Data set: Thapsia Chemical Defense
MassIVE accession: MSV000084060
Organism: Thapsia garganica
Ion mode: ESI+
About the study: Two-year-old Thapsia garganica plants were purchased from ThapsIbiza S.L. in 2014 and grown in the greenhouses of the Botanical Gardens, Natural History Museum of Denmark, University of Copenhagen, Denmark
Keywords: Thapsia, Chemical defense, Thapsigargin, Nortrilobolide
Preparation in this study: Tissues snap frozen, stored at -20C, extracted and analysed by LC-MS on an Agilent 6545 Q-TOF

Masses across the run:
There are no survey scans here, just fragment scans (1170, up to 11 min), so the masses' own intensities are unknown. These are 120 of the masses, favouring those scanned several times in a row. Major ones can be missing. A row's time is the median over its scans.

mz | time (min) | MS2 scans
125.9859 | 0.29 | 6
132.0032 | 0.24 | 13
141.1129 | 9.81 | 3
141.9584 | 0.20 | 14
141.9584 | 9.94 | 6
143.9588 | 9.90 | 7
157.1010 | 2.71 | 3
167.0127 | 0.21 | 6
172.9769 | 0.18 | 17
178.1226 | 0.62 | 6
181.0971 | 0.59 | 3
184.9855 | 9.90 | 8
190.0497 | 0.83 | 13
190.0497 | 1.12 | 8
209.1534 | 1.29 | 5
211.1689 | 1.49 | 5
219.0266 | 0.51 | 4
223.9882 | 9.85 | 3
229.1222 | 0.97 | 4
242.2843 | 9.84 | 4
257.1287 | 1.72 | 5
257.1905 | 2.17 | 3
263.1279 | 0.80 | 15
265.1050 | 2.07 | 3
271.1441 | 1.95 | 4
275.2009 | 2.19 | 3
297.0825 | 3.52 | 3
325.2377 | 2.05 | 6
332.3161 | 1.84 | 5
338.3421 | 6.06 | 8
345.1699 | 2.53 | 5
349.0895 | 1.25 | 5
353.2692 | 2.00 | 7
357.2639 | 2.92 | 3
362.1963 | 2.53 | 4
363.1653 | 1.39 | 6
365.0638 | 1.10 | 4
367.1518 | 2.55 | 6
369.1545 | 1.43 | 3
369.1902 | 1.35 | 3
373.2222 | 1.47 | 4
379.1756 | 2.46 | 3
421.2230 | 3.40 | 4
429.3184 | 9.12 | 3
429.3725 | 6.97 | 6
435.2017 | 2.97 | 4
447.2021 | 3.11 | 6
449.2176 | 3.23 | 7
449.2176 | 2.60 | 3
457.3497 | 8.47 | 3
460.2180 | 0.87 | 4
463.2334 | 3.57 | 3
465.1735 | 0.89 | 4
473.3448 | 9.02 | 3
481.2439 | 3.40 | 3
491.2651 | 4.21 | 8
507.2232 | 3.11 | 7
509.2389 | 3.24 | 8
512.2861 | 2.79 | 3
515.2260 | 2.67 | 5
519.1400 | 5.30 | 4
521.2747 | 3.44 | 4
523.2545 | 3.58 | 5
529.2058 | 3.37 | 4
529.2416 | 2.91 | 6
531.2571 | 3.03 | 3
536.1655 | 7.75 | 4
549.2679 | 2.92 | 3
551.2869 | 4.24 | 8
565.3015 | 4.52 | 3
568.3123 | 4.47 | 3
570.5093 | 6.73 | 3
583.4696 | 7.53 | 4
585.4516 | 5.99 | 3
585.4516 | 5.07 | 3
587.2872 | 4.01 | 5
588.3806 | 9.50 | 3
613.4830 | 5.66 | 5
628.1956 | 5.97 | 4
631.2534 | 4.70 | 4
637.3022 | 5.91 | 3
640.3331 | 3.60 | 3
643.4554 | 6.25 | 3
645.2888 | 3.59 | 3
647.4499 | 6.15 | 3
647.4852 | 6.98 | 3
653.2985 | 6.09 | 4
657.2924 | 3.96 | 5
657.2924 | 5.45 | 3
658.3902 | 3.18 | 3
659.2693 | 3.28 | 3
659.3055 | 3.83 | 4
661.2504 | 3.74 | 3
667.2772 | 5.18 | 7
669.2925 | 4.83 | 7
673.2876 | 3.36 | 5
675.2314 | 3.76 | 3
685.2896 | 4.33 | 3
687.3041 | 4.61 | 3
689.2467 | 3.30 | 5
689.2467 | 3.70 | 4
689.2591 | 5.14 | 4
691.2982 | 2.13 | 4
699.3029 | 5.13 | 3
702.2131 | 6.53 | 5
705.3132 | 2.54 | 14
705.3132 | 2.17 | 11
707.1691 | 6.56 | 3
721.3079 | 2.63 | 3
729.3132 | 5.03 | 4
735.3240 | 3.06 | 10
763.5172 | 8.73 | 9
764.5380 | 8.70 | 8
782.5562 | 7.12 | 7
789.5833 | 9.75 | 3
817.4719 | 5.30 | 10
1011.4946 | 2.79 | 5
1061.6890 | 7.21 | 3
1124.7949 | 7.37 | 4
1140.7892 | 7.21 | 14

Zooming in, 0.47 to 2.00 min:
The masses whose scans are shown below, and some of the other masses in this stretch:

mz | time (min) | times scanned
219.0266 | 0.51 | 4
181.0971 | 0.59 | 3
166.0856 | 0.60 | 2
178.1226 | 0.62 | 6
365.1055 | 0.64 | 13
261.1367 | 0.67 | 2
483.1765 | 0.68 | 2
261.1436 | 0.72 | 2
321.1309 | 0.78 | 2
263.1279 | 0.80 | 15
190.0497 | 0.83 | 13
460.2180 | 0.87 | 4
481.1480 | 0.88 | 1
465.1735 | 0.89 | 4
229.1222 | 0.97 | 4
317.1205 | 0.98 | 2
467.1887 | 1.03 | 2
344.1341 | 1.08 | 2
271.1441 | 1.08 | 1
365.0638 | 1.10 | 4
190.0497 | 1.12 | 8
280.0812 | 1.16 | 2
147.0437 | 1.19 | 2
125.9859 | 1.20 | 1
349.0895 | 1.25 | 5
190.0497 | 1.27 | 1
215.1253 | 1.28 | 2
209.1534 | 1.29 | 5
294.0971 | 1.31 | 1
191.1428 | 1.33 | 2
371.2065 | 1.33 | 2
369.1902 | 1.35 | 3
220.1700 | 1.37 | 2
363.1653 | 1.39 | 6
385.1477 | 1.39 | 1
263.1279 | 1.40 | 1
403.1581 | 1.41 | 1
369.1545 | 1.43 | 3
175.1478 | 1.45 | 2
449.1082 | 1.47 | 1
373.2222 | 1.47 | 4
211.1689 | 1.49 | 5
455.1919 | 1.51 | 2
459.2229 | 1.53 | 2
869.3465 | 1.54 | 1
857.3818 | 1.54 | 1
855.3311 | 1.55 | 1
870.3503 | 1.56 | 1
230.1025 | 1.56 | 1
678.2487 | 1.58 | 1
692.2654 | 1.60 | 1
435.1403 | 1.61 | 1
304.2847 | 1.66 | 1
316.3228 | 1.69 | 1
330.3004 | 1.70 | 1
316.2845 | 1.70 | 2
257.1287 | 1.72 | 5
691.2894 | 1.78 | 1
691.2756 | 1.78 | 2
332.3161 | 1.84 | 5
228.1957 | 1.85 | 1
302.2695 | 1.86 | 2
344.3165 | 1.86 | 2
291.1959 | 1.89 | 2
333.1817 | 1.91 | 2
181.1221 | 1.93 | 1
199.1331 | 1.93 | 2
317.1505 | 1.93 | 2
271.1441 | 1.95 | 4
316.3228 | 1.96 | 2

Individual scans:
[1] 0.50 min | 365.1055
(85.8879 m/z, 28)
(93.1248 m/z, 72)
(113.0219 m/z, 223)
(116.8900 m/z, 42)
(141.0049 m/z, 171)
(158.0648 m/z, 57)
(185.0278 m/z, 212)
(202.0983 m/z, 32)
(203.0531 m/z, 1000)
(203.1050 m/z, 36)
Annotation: Composition C12H22NaO11+; not identified further. Likely class: Organooxygen compounds.
Peak assignments:
  203.0531 C6H12NaO6+
  185.0278 C4H9O8+

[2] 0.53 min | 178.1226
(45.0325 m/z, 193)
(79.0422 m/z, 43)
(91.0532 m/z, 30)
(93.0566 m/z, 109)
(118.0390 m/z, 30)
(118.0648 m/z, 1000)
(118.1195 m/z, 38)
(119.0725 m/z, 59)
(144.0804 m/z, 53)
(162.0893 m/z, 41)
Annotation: Composition C11H16NO+; not identified further.
Peak assignments:
  144.0804 C10H10N+
  118.0648 C8H8N+ (C3H8O lost)
  93.0566 C6H7N+•
  45.0325 C2H5O+

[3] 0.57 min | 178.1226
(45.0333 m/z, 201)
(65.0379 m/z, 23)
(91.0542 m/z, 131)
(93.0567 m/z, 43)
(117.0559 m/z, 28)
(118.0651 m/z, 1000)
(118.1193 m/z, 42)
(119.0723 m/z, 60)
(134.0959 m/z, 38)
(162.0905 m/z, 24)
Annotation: Composition C11H16NO+; not identified further.
Peak assignments:
  118.0651 C8H8N+ (C3H8O lost)
  91.0542 C7H7+ (C4H9NO lost)
  45.0333 C2H5O+

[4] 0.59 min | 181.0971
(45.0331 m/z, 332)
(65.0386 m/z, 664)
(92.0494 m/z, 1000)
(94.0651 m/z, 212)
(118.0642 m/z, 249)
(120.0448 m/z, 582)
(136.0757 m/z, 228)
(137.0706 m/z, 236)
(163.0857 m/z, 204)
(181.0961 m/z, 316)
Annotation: Composition C9H13N2O2+; not identified further.
Peak assignments:
  181.0961 precursor
  163.0857 C9H11N2O+ (H2O lost)
  137.0706 C7H9N2O+ (C2H4O lost)
  136.0757 C8H10NO+ (CH3NO lost)
  120.0448 C7H6NO+ (C2H7NO lost)
  118.0642 C8H8N+ (CH5NO2 lost)
  94.0651 C6H8N+ (C3H5NO2 lost)
  92.0494 C6H6N+ (C3H7NO2 lost)
  65.0386 C5H5+
  45.0331 C2H5O+

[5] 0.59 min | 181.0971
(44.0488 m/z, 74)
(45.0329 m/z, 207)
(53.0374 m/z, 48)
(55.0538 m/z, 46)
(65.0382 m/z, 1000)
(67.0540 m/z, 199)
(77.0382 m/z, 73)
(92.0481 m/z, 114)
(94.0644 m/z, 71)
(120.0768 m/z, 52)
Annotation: Composition C9H13N2O2+; not identified further.
Peak assignments:
  94.0644 C6H8N+ (C3H5NO2 lost)
  92.0481 C6H6N+ (C3H7NO2 lost)
  77.0382 C6H5+
  67.0540 C5H7+
  65.0382 C5H5+
  55.0538 C4H7+
  53.0374 C4H5+
  45.0329 C2H5O+
  44.0488 C2H6N+

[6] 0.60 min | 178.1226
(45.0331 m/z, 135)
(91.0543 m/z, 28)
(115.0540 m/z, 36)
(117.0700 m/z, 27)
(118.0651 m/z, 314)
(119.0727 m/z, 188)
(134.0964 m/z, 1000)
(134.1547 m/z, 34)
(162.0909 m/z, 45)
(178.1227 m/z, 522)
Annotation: Likely formula C11H15NO ([M+H]+, ion C11H16NO+).
Peak assignments:
  178.1227 precursor
  162.0909 C10H12NO+ (CH4 lost)
  134.0964 C9H12N+ (C2H4O lost)
  119.0727 C8H9N+•
  118.0651 C8H8N+ (C3H8O lost)
  45.0331 C2H5O+

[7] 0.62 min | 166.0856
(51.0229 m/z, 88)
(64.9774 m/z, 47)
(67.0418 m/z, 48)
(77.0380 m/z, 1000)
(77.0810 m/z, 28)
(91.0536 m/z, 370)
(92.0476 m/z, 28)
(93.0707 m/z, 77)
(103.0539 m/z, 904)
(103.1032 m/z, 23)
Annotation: Composition C9H12NO2+; not identified further.
Peak assignments:
  103.0539 C8H7+ (CH5NO2 lost)
  93.0707 C7H9+ (C2H3NO2 lost)
  91.0536 C7H7+ (C2H5NO2 lost)
  77.0380 C6H5+ (C3H7NO2 lost)
  51.0229 C4H3+

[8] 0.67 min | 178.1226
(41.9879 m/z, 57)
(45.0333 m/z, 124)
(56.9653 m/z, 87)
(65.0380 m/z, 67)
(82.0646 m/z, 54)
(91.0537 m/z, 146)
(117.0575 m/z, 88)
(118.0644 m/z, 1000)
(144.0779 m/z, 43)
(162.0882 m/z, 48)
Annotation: Composition C11H16NO+; not identified further.
Peak assignments:
  118.0644 C8H8N+ (C3H8O lost)
  91.0537 C7H7+ (C4H9NO lost)
  82.0646 C5H8N+ (C6H8O lost)
  65.0380 C5H5+
  45.0333 C2H5O+

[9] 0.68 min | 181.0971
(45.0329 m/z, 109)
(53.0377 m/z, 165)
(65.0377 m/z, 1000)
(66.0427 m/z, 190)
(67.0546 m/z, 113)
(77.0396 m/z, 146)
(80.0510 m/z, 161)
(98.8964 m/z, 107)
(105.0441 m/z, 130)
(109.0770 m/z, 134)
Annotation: Composition C9H13N2O2+; not identified further.
Peak assignments:
  105.0441 C6H5N2+ (C3H8O2 lost)
  77.0396 C6H5+
  67.0546 C5H7+
  65.0377 C5H5+
  53.0377 C4H5+
  45.0329 C2H5O+

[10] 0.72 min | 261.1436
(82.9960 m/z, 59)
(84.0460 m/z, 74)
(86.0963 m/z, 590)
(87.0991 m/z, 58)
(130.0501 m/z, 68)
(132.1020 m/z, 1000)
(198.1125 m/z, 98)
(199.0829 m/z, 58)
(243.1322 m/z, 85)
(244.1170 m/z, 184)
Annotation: Formula C11H20N2O5, ion [M+H]+. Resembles gamma-Glutamylleucine (CC(C)CC(NC(=O)CCC(N)C(=O)O)C(=O)O) but not peak for peak; possibly an isomer. Compound class: Carboxylic acids and derivatives.
Peak assignments:
  244.1170 C11H18NO5+ (NH3 lost)
  243.1322 C11H19N2O4+ (H2O lost)
  198.1125 C10H16NO3+ (CH5NO2 lost)
  132.1020 C6H14NO2+
  130.0501 C5H8NO3+
  86.0963 C5H12N+

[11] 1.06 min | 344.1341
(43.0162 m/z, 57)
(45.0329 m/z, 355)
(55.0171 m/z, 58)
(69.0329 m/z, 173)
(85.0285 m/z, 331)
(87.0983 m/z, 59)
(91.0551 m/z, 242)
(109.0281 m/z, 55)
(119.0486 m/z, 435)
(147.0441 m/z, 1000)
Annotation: Composition C15H22NO8+; not identified further.
Peak assignments:
  147.0441 C9H7O2+
  119.0486 C8H7O+
  109.0281 C6H5O2+
  91.0551 C7H7+
  85.0285 C4H5O2+
  69.0329 C4H5O+
  55.0171 C3H3O+
  45.0329 C2H5O+

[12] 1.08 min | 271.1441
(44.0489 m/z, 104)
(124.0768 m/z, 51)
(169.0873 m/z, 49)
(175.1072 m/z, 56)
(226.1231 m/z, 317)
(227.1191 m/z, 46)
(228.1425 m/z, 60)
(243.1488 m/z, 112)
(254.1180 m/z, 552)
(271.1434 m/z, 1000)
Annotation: Likely formula C16H18N2O2 ([M+H]+, ion C16H19N2O2+).
Peak assignments:
  271.1434 precursor
  254.1180 C16H16NO2+ (NH3 lost)
  243.1488 C15H19N2O+ (CO lost)
  227.1191 C14H15N2O+ (C2H4O lost)
  226.1231 C15H16NO+ (CH3NO lost)
  44.0489 C2H6N+

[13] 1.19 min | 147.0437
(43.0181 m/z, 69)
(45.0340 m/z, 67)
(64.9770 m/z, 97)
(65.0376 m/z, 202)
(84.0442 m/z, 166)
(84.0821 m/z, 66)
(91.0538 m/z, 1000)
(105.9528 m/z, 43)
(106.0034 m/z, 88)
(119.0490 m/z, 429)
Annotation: Composition C9H7O2+; not identified further.
Peak assignments:
  119.0490 C8H7O+ (CO lost)
  91.0538 C7H7+ (C2O2 lost)
  65.0376 C5H5+ (C4H2O2 lost)
  43.0181 C2H3O+

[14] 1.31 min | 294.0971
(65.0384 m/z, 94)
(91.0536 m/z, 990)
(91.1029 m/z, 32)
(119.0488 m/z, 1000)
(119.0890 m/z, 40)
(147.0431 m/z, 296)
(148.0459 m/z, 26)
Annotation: Tentative composition C14H16NO6+.
Peak assignments:
  147.0431 C9H7O2+
  119.0488 C8H7O+
  91.0536 C7H7+
  65.0384 C5H5+

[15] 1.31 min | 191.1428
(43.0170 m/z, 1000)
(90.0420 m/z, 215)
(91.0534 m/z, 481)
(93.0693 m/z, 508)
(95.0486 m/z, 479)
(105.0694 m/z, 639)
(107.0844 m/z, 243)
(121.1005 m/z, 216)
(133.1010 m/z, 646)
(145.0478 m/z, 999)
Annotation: Composition C13H19O+; not identified further.
Peak assignments:
  133.1010 C10H13+ (C3H6O lost)
  121.1005 C9H13+ (C4H6O lost)
  107.0844 C8H11+ (C5H8O lost)
  105.0694 C8H9+ (C5H10O lost)
  95.0486 C6H7O+ (C7H12 lost)
  93.0693 C7H9+ (C6H10O lost)
  91.0534 C7H7+
  43.0170 C2H3O+
Possible structures for C13H18O [M+H]+ (probability):
  4-(2,6,6-trimethylcyclohex-2-en-1-ylidene)but-3-en-2-one, CC(=O)C=C=C1C(C)=CCCC1(C)C: 12%
  other: 88%

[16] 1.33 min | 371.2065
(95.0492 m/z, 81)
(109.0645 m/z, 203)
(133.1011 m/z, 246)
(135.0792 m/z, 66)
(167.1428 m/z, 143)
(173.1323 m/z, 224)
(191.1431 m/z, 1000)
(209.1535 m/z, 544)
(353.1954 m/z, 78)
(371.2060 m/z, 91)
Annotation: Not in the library, but it fragments like a known compound (CC1=C(CCC(C)OC2OC(CO)C(O)C(O)C2O)C(C)(C)CC(=O)C1) offset by -2.0157 = -H2. So [M+H]+ of C19H30O7. Treat the relationship as a lead only.
Peak assignments:
  371.2060 precursor
  209.1535 C13H21O2+
  191.1431 C13H19O+
  173.1323 C13H17+
  135.0792 C9H11O+
  133.1011 C10H13+
  109.0645 C7H9O+
  95.0492 C6H7O+

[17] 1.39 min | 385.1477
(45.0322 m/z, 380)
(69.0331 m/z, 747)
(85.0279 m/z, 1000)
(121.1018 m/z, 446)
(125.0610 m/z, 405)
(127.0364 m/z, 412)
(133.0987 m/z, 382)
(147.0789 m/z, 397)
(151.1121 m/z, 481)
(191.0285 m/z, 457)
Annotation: Composition C16H26NaO9+; not identified further. This ion alone may not settle the call.
Peak assignments:
  151.1121 C10H15O+
  147.0789 C8H12NaO+
  127.0364 C4H8NaO3+
  121.1018 C9H13+
  85.0279 C4H5O2+
  69.0331 C4H5O+
  45.0322 C2H5O+

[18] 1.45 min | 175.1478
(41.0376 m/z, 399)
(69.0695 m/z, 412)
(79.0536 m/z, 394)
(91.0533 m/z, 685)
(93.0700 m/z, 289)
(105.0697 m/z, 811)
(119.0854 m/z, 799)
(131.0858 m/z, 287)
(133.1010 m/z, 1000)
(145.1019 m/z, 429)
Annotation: Composition C13H19+; not identified further.
Peak assignments:
  145.1019 C11H13+ (C2H6 lost)
  133.1010 C10H13+ (C3H6 lost)
  131.0858 C10H11+ (C3H8 lost)
  119.0854 C9H11+ (C4H8 lost)
  105.0697 C8H9+ (C5H10 lost)
  93.0700 C7H9+ (C6H10 lost)
  91.0533 C7H7+ (C6H12 lost)
  79.0536 C6H7+ (C7H12 lost)
  69.0695 C5H9+
  41.0376 C3H5+

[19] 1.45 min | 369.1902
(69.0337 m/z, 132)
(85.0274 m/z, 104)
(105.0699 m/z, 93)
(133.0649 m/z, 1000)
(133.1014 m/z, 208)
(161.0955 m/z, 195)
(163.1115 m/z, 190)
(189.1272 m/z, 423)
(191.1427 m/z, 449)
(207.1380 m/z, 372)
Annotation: Composition C19H29O7+; not identified further.
Peak assignments:
  207.1380 C13H19O2+
  191.1427 C13H19O+
  189.1272 C13H17O+
  163.1115 C11H15O+
  161.0955 C11H13O+
  133.1014 C10H13+
  133.0649 C9H9O+
  105.0699 C8H9+
  85.0274 C4H5O2+
  69.0337 C4H5O+

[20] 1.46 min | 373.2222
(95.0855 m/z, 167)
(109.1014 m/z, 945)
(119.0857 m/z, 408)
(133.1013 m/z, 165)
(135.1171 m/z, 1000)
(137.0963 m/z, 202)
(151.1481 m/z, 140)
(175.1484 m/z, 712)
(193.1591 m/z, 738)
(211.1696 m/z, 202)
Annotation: Likely formula C19H32O7 ([M+H]+, ion C19H33O7+). Likely class: Fatty Acyls.
Peak assignments:
  211.1696 C13H23O2+
  193.1591 C13H21O+
  175.1484 C13H19+
  151.1481 C11H19+
  137.0963 C9H13O+
  135.1171 C10H15+
  133.1013 C10H13+
  119.0857 C9H11+
  109.1014 C8H13+
  95.0855 C7H11+
Possible structures for C19H32O7 [M+H]+ (probability):
  CC1=CC(=O)CC(C)(C)C1CCC(C)OC1OC(CO)C(O)C(O)C1O: 12%
  other: 88%

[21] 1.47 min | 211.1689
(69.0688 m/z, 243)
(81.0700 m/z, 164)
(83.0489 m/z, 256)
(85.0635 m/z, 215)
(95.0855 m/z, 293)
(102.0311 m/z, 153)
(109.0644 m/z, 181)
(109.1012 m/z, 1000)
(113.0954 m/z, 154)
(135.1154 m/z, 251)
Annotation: Composition C13H23O2+; not identified further. May be an in-source fragment.
Peak assignments:
  135.1154 C10H15+ (C3H8O2 lost)
  113.0954 C7H13O+ (C6H10O lost)
  109.1012 C8H13+
  109.0644 C7H9O+
  95.0855 C7H11+
  85.0635 C5H9O+
  83.0489 C5H7O+
  81.0700 C6H9+
  69.0688 C5H9+

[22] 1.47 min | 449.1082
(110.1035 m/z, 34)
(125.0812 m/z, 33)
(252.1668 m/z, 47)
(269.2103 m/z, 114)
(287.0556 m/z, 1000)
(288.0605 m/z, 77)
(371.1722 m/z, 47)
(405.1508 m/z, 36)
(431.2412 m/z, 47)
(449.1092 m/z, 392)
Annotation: Composition C21H21O11+; not identified further. Likely class: Flavonoids.
Peak assignments:
  449.1092 precursor
  287.0556 C15H11O6+

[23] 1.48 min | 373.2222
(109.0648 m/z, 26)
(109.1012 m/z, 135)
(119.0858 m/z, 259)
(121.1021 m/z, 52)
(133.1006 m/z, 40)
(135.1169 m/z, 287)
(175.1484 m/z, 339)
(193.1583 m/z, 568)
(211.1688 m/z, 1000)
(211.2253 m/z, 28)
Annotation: Tentatively CC1=C(CCC(C)OC2OC(CO)C(O)C(O)C2O)C(C)(C)CC(=O)C1 or a related isomer (C19H32O7, [M+H]+). Likely class: Fatty Acyls.
Peak assignments:
  211.1688 C13H23O2+
  193.1583 C13H21O+
  175.1484 C13H19+
  135.1169 C10H15+
  121.1021 C9H13+
  119.0858 C9H11+
  109.1012 C8H13+

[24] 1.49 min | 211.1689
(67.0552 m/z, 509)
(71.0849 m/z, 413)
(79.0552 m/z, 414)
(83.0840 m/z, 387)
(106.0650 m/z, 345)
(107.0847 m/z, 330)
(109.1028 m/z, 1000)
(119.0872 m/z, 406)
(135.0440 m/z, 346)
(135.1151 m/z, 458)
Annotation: Composition C13H23O2+; not identified further. May be an in-source fragment. Much of the strong signal is not assigned to this ion.

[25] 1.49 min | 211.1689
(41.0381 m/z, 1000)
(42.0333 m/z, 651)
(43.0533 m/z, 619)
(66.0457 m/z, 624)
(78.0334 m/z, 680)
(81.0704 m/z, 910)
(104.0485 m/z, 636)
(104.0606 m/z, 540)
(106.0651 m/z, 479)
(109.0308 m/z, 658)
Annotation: Tentative composition C13H23O2+. May be an in-source fragment.

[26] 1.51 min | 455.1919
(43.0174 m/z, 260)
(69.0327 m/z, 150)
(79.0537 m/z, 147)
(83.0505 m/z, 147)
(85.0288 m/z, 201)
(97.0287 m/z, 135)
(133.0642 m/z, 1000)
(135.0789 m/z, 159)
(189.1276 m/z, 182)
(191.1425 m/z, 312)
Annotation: Tentative composition C22H31O10+.
Peak assignments:
  191.1425 C13H19O+
  189.1276 C13H17O+
  135.0789 C9H11O+
  133.0642 C9H9O+
  97.0287 C5H5O2+
  85.0288 C4H5O2+
  79.0537 C6H7+
  69.0327 C4H5O+
  43.0174 C2H3O+

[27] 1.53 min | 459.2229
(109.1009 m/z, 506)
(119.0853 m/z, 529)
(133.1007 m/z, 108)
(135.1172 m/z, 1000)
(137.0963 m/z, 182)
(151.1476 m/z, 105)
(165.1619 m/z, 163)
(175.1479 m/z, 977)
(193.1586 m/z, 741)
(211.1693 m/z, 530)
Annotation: Tentatively CC1=CC(=O)CC(C)(C)C1CCC(C)OC1OC(COC(=O)CC(=O)O)C(O)C(O)C1O or a related isomer (C22H34O10, [M+H]+).
Peak assignments:
  211.1693 C13H23O2+
  193.1586 C13H21O+
  175.1479 C13H19+
  151.1476 C11H19+
  137.0963 C9H13O+
  135.1172 C10H15+
  133.1007 C10H13+
  119.0853 C9H11+
  109.1009 C8H13+

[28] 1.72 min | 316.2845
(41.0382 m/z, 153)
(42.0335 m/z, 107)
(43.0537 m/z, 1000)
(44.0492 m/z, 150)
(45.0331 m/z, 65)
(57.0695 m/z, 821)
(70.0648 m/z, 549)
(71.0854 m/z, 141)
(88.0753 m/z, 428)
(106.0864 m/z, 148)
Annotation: Likely formula C18H37NO3 ([M+H]+, ion C18H38NO3+).
Peak assignments:
  106.0864 C4H12NO2+
  88.0753 C4H10NO+
  71.0854 C5H11+
  70.0648 C4H8N+
  57.0695 C4H9+
  45.0331 C2H5O+
  44.0492 C2H6N+
  43.0537 C3H7+
  42.0335 C2H4N+
  41.0382 C3H5+

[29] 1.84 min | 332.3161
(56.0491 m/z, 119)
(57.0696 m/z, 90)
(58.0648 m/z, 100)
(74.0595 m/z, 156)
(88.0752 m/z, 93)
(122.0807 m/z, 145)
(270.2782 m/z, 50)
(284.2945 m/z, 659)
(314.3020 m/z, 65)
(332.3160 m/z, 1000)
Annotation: Tentative composition C19H42NO3+.
Peak assignments:
  332.3160 precursor
  284.2945 C18H38NO+ (CH4O2 lost)
  270.2782 C17H36NO+ (C2H6O2 lost)
  122.0807 C4H12NO3+
  88.0752 C4H10NO+
  74.0595 C3H8NO+
  58.0648 C3H8N+
  57.0696 C4H9+
  56.0491 C3H6N+

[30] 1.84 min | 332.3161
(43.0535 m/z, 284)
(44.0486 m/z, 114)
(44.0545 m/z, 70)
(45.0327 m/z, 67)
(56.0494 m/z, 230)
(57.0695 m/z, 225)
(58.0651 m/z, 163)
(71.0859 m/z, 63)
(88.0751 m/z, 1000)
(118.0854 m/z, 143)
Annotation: Likely formula C19H41NO3 ([M+H]+, ion C19H42NO3+). Likely class: Organonitrogen compounds.
Peak assignments:
  118.0854 C5H12NO2+
  88.0751 C4H10NO+
  71.0859 C5H11+
  58.0651 C3H8N+
  57.0695 C4H9+
  56.0494 C3H6N+
  45.0327 C2H5O+
  44.0486 C2H6N+
  43.0535 C3H7+
Possible structures for C19H41NO3 [M+H]+ (probability):
  CCCCCCCCCCCCCCC[N+]([O-])(CCO)CCO (in silico): 16%
  other: 84%

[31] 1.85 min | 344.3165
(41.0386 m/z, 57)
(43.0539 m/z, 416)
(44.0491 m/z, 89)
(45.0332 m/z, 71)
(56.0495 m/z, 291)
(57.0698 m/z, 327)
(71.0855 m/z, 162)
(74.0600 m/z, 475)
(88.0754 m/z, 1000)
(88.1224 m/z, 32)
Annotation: Likely formula C20H41NO3 ([M+H]+, ion C20H42NO3+).
Peak assignments:
  88.0754 C4H10NO+
  74.0600 C3H8NO+
  71.0855 C5H11+
  57.0698 C4H9+
  56.0495 C3H6N+
  45.0332 C2H5O+
  44.0491 C2H6N+
  43.0539 C3H7+
  41.0386 C3H5+

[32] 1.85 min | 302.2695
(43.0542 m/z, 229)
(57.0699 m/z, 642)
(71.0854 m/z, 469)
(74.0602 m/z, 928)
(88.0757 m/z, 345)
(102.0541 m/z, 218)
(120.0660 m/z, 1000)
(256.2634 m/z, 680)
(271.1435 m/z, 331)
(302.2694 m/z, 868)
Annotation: Likely formula C17H35NO3 ([M+H]+, ion C17H36NO3+).
Peak assignments:
  302.2694 precursor
  256.2634 C16H34NO+ (CH2O2 lost)
  120.0660 C4H10NO3+
  102.0541 C4H8NO2+
  88.0757 C4H10NO+
  74.0602 C3H8NO+
  71.0854 C5H11+
  57.0699 C4H9+
  43.0542 C3H7+

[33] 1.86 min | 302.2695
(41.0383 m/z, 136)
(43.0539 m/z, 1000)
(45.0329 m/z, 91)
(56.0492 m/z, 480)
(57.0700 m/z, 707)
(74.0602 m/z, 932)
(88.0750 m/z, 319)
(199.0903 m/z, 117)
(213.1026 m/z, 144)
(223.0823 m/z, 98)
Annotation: Tentative composition C17H36NO3+.
Peak assignments:
  88.0750 C4H10NO+
  74.0602 C3H8NO+
  57.0700 C4H9+
  56.0492 C3H6N+
  45.0329 C2H5O+
  43.0539 C3H7+
  41.0383 C3H5+

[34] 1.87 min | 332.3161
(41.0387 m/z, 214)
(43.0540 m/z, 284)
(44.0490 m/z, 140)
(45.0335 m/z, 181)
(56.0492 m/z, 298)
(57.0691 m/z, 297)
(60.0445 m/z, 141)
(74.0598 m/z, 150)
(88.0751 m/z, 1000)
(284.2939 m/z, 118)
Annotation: Likely formula C19H41NO3 ([M+H]+, ion C19H42NO3+). Likely class: Organonitrogen compounds.
Peak assignments:
  284.2939 C18H38NO+ (CH4O2 lost)
  88.0751 C4H10NO+
  74.0598 C3H8NO+
  60.0445 C2H6NO+
  57.0691 C4H9+
  56.0492 C3H6N+
  45.0335 C2H5O+
  44.0490 C2H6N+
  43.0540 C3H7+
  41.0387 C3H5+
Possible structures for C19H41NO3 [M+H]+ (probability):
  CCCCCCCCCCCCCCC[N+]([O-])(CCO)CCO (in silico): 16%
  other: 84%

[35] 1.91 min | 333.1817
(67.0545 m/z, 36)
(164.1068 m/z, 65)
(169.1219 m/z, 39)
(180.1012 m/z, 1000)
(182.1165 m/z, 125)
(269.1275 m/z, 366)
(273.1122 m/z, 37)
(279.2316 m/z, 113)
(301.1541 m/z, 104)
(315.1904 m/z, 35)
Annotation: Tentative composition C18H25N2O4+.
Peak assignments:
  301.1541 C17H21N2O3+ (CH4O lost)
  269.1275 C16H17N2O2+
  182.1165 C10H16NO2+
  180.1012 C10H14NO2+
  164.1068 C10H14NO+

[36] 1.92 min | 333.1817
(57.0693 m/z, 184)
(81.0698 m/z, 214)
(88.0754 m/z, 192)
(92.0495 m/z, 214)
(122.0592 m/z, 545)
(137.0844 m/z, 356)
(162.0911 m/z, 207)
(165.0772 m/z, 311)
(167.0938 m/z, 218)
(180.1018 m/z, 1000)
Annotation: Fragments with one fitting formula: 92.0495 C6H6N+, 88.0754 C4H10NO+, 81.0698 C6H9+, 57.0693 C4H9+. Tentative formulas, best first: C18H25N2O4+, score 0.29.

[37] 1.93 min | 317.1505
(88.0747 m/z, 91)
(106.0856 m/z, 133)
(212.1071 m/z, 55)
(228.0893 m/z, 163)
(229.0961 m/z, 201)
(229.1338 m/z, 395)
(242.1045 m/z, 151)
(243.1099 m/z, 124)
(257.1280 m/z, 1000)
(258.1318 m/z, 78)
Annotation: Tentative composition C17H21N2O4+.
Peak assignments:
  257.1280 C15H17N2O2+ (C2H4O2 lost)
  242.1045 C14H14N2O2+•
  229.1338 C14H17N2O+ (C3H4O3 lost)
  229.0961 C13H13N2O2+ (C4H8O2 lost)
  228.0893 C13H12N2O2+•
  212.1071 C14H14NO+
  106.0856 C4H12NO2+
  88.0747 C4H10NO+

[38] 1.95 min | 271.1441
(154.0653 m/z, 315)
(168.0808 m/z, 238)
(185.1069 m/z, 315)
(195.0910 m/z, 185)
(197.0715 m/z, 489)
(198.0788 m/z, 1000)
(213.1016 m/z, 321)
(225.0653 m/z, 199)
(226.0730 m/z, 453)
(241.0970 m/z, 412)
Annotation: Likely formula C16H18N2O2 ([M+H]+, ion C16H19N2O2+).
Peak assignments:
  241.0970 C14H13N2O2+ (C2H6 lost)
  213.1016 C13H13N2O+ (C3H6O lost)
  198.0788 C12H10N2O+•
  197.0715 C12H9N2O+ (C4H10O lost)
  195.0910 C13H11N2+ (C3H8O2 lost)
  185.1069 C12H13N2+ (C4H6O2 lost)
  168.0808 C12H10N+
  154.0653 C11H8N+

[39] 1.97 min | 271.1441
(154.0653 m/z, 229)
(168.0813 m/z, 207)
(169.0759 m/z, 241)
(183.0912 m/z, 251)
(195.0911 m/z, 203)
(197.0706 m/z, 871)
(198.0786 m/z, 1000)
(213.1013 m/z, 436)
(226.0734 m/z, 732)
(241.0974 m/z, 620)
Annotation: Likely formula C16H18N2O2 ([M+H]+, ion C16H19N2O2+).
Peak assignments:
  241.0974 C14H13N2O2+ (C2H6 lost)
  213.1013 C13H13N2O+ (C3H6O lost)
  198.0786 C12H10N2O+•
  197.0706 C12H9N2O+ (C4H10O lost)
  195.0911 C13H11N2+ (C3H8O2 lost)
  183.0912 C12H11N2+ (C4H8O2 lost)
  169.0759 C11H9N2+
  168.0813 C12H10N+
  154.0653 C11H8N+

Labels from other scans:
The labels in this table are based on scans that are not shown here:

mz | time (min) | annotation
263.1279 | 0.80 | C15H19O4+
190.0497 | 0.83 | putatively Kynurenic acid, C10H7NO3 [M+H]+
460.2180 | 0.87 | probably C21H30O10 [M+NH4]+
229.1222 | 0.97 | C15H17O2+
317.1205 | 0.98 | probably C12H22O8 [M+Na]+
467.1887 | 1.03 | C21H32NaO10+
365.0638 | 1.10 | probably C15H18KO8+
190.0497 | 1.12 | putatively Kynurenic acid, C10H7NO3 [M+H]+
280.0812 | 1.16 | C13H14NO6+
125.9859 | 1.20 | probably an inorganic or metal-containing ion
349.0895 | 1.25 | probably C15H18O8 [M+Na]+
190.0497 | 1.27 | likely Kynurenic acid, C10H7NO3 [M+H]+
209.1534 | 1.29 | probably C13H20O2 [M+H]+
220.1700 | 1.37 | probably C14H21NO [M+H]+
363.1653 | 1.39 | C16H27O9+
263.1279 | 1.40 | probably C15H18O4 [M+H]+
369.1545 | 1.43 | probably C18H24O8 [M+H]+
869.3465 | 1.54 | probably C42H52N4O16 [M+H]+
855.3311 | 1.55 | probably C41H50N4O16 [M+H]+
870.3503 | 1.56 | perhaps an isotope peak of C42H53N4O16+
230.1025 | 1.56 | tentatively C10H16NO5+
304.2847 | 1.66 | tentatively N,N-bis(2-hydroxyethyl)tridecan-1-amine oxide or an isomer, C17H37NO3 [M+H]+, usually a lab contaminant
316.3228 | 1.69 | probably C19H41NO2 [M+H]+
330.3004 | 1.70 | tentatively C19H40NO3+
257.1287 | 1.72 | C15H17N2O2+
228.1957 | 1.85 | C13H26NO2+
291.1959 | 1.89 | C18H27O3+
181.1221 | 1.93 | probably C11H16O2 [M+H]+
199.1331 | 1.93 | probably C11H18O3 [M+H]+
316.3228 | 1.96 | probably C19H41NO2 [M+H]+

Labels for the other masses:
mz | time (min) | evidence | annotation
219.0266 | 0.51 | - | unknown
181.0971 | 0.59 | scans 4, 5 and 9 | C9H13N2O2+
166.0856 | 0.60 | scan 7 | C9H12NO2+
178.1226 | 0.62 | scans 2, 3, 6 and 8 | probably C11H15NO [M+H]+
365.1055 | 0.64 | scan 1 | C12H22NaO11+
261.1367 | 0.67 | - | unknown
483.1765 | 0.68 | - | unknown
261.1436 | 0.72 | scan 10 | tentatively gamma-Glutamylleucine or an isomer, C11H20N2O5 [M+H]+
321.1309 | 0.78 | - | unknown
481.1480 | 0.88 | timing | probably [M+K]+ of the molecule that gives 460.2180 (C21H30O10)
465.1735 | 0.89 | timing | probably [M+Na]+ of the molecule that gives 460.2180 (C21H30O10)
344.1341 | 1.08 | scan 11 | C15H22NO8+
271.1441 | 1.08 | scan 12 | probably C16H18N2O2 [M+H]+
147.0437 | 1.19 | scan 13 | C9H7O2+
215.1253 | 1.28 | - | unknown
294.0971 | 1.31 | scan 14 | tentatively C14H16NO6+
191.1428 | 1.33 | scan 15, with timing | probably [M+H-H2O]+ of the molecule that gives 209.1534 (C13H20O2)
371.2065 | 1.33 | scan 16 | probably C19H30O7 [M+H]+
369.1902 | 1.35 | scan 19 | C19H29O7+
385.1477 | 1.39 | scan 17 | probably C16H26NaO9+
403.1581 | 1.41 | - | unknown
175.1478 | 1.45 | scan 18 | C13H19+
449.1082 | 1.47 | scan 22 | C21H21O11+
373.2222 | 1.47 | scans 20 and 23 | tentatively CC1=C(CCC(C)OC2OC(CO)C(O)C(O)C2O)C(C)(C)CC(=O)C1 or an isomer, C19H32O7 [M+H]+
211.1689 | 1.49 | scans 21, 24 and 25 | C13H23O2+
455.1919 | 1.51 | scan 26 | tentatively C22H31O10+
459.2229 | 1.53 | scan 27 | tentatively CC1=CC(=O)CC(C)(C)C1CCC(C)OC1OC(COC(=O)CC(=O)O)C(O)C(O)C1O or an isomer, C22H34O10 [M+H]+
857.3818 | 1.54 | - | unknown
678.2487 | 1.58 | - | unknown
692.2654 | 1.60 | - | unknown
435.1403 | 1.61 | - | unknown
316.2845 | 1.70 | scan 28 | probably C18H37NO3 [M+H]+
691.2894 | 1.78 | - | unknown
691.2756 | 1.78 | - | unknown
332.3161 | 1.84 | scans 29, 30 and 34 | probably C19H41NO3 [M+H]+
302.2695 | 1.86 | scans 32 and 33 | probably C17H35NO3 [M+H]+
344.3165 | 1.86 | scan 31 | probably C20H41NO3 [M+H]+
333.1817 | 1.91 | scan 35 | tentatively C18H25N2O4+
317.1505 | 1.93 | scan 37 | tentatively C17H21N2O4+
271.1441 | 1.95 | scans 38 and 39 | probably C16H18N2O2 [M+H]+

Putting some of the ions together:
- At 0.87 min, 3 masses probably come from one molecule, C21H30O10: 460.2180 [M+NH4]+, 465.1735 [M+Na]+ and 481.1480 [M+K]+.
- At 1.29 min, 2 masses probably come from one molecule, C13H20O2: 209.1534 [M+H]+ and 191.1428 [M+H-H2O]+.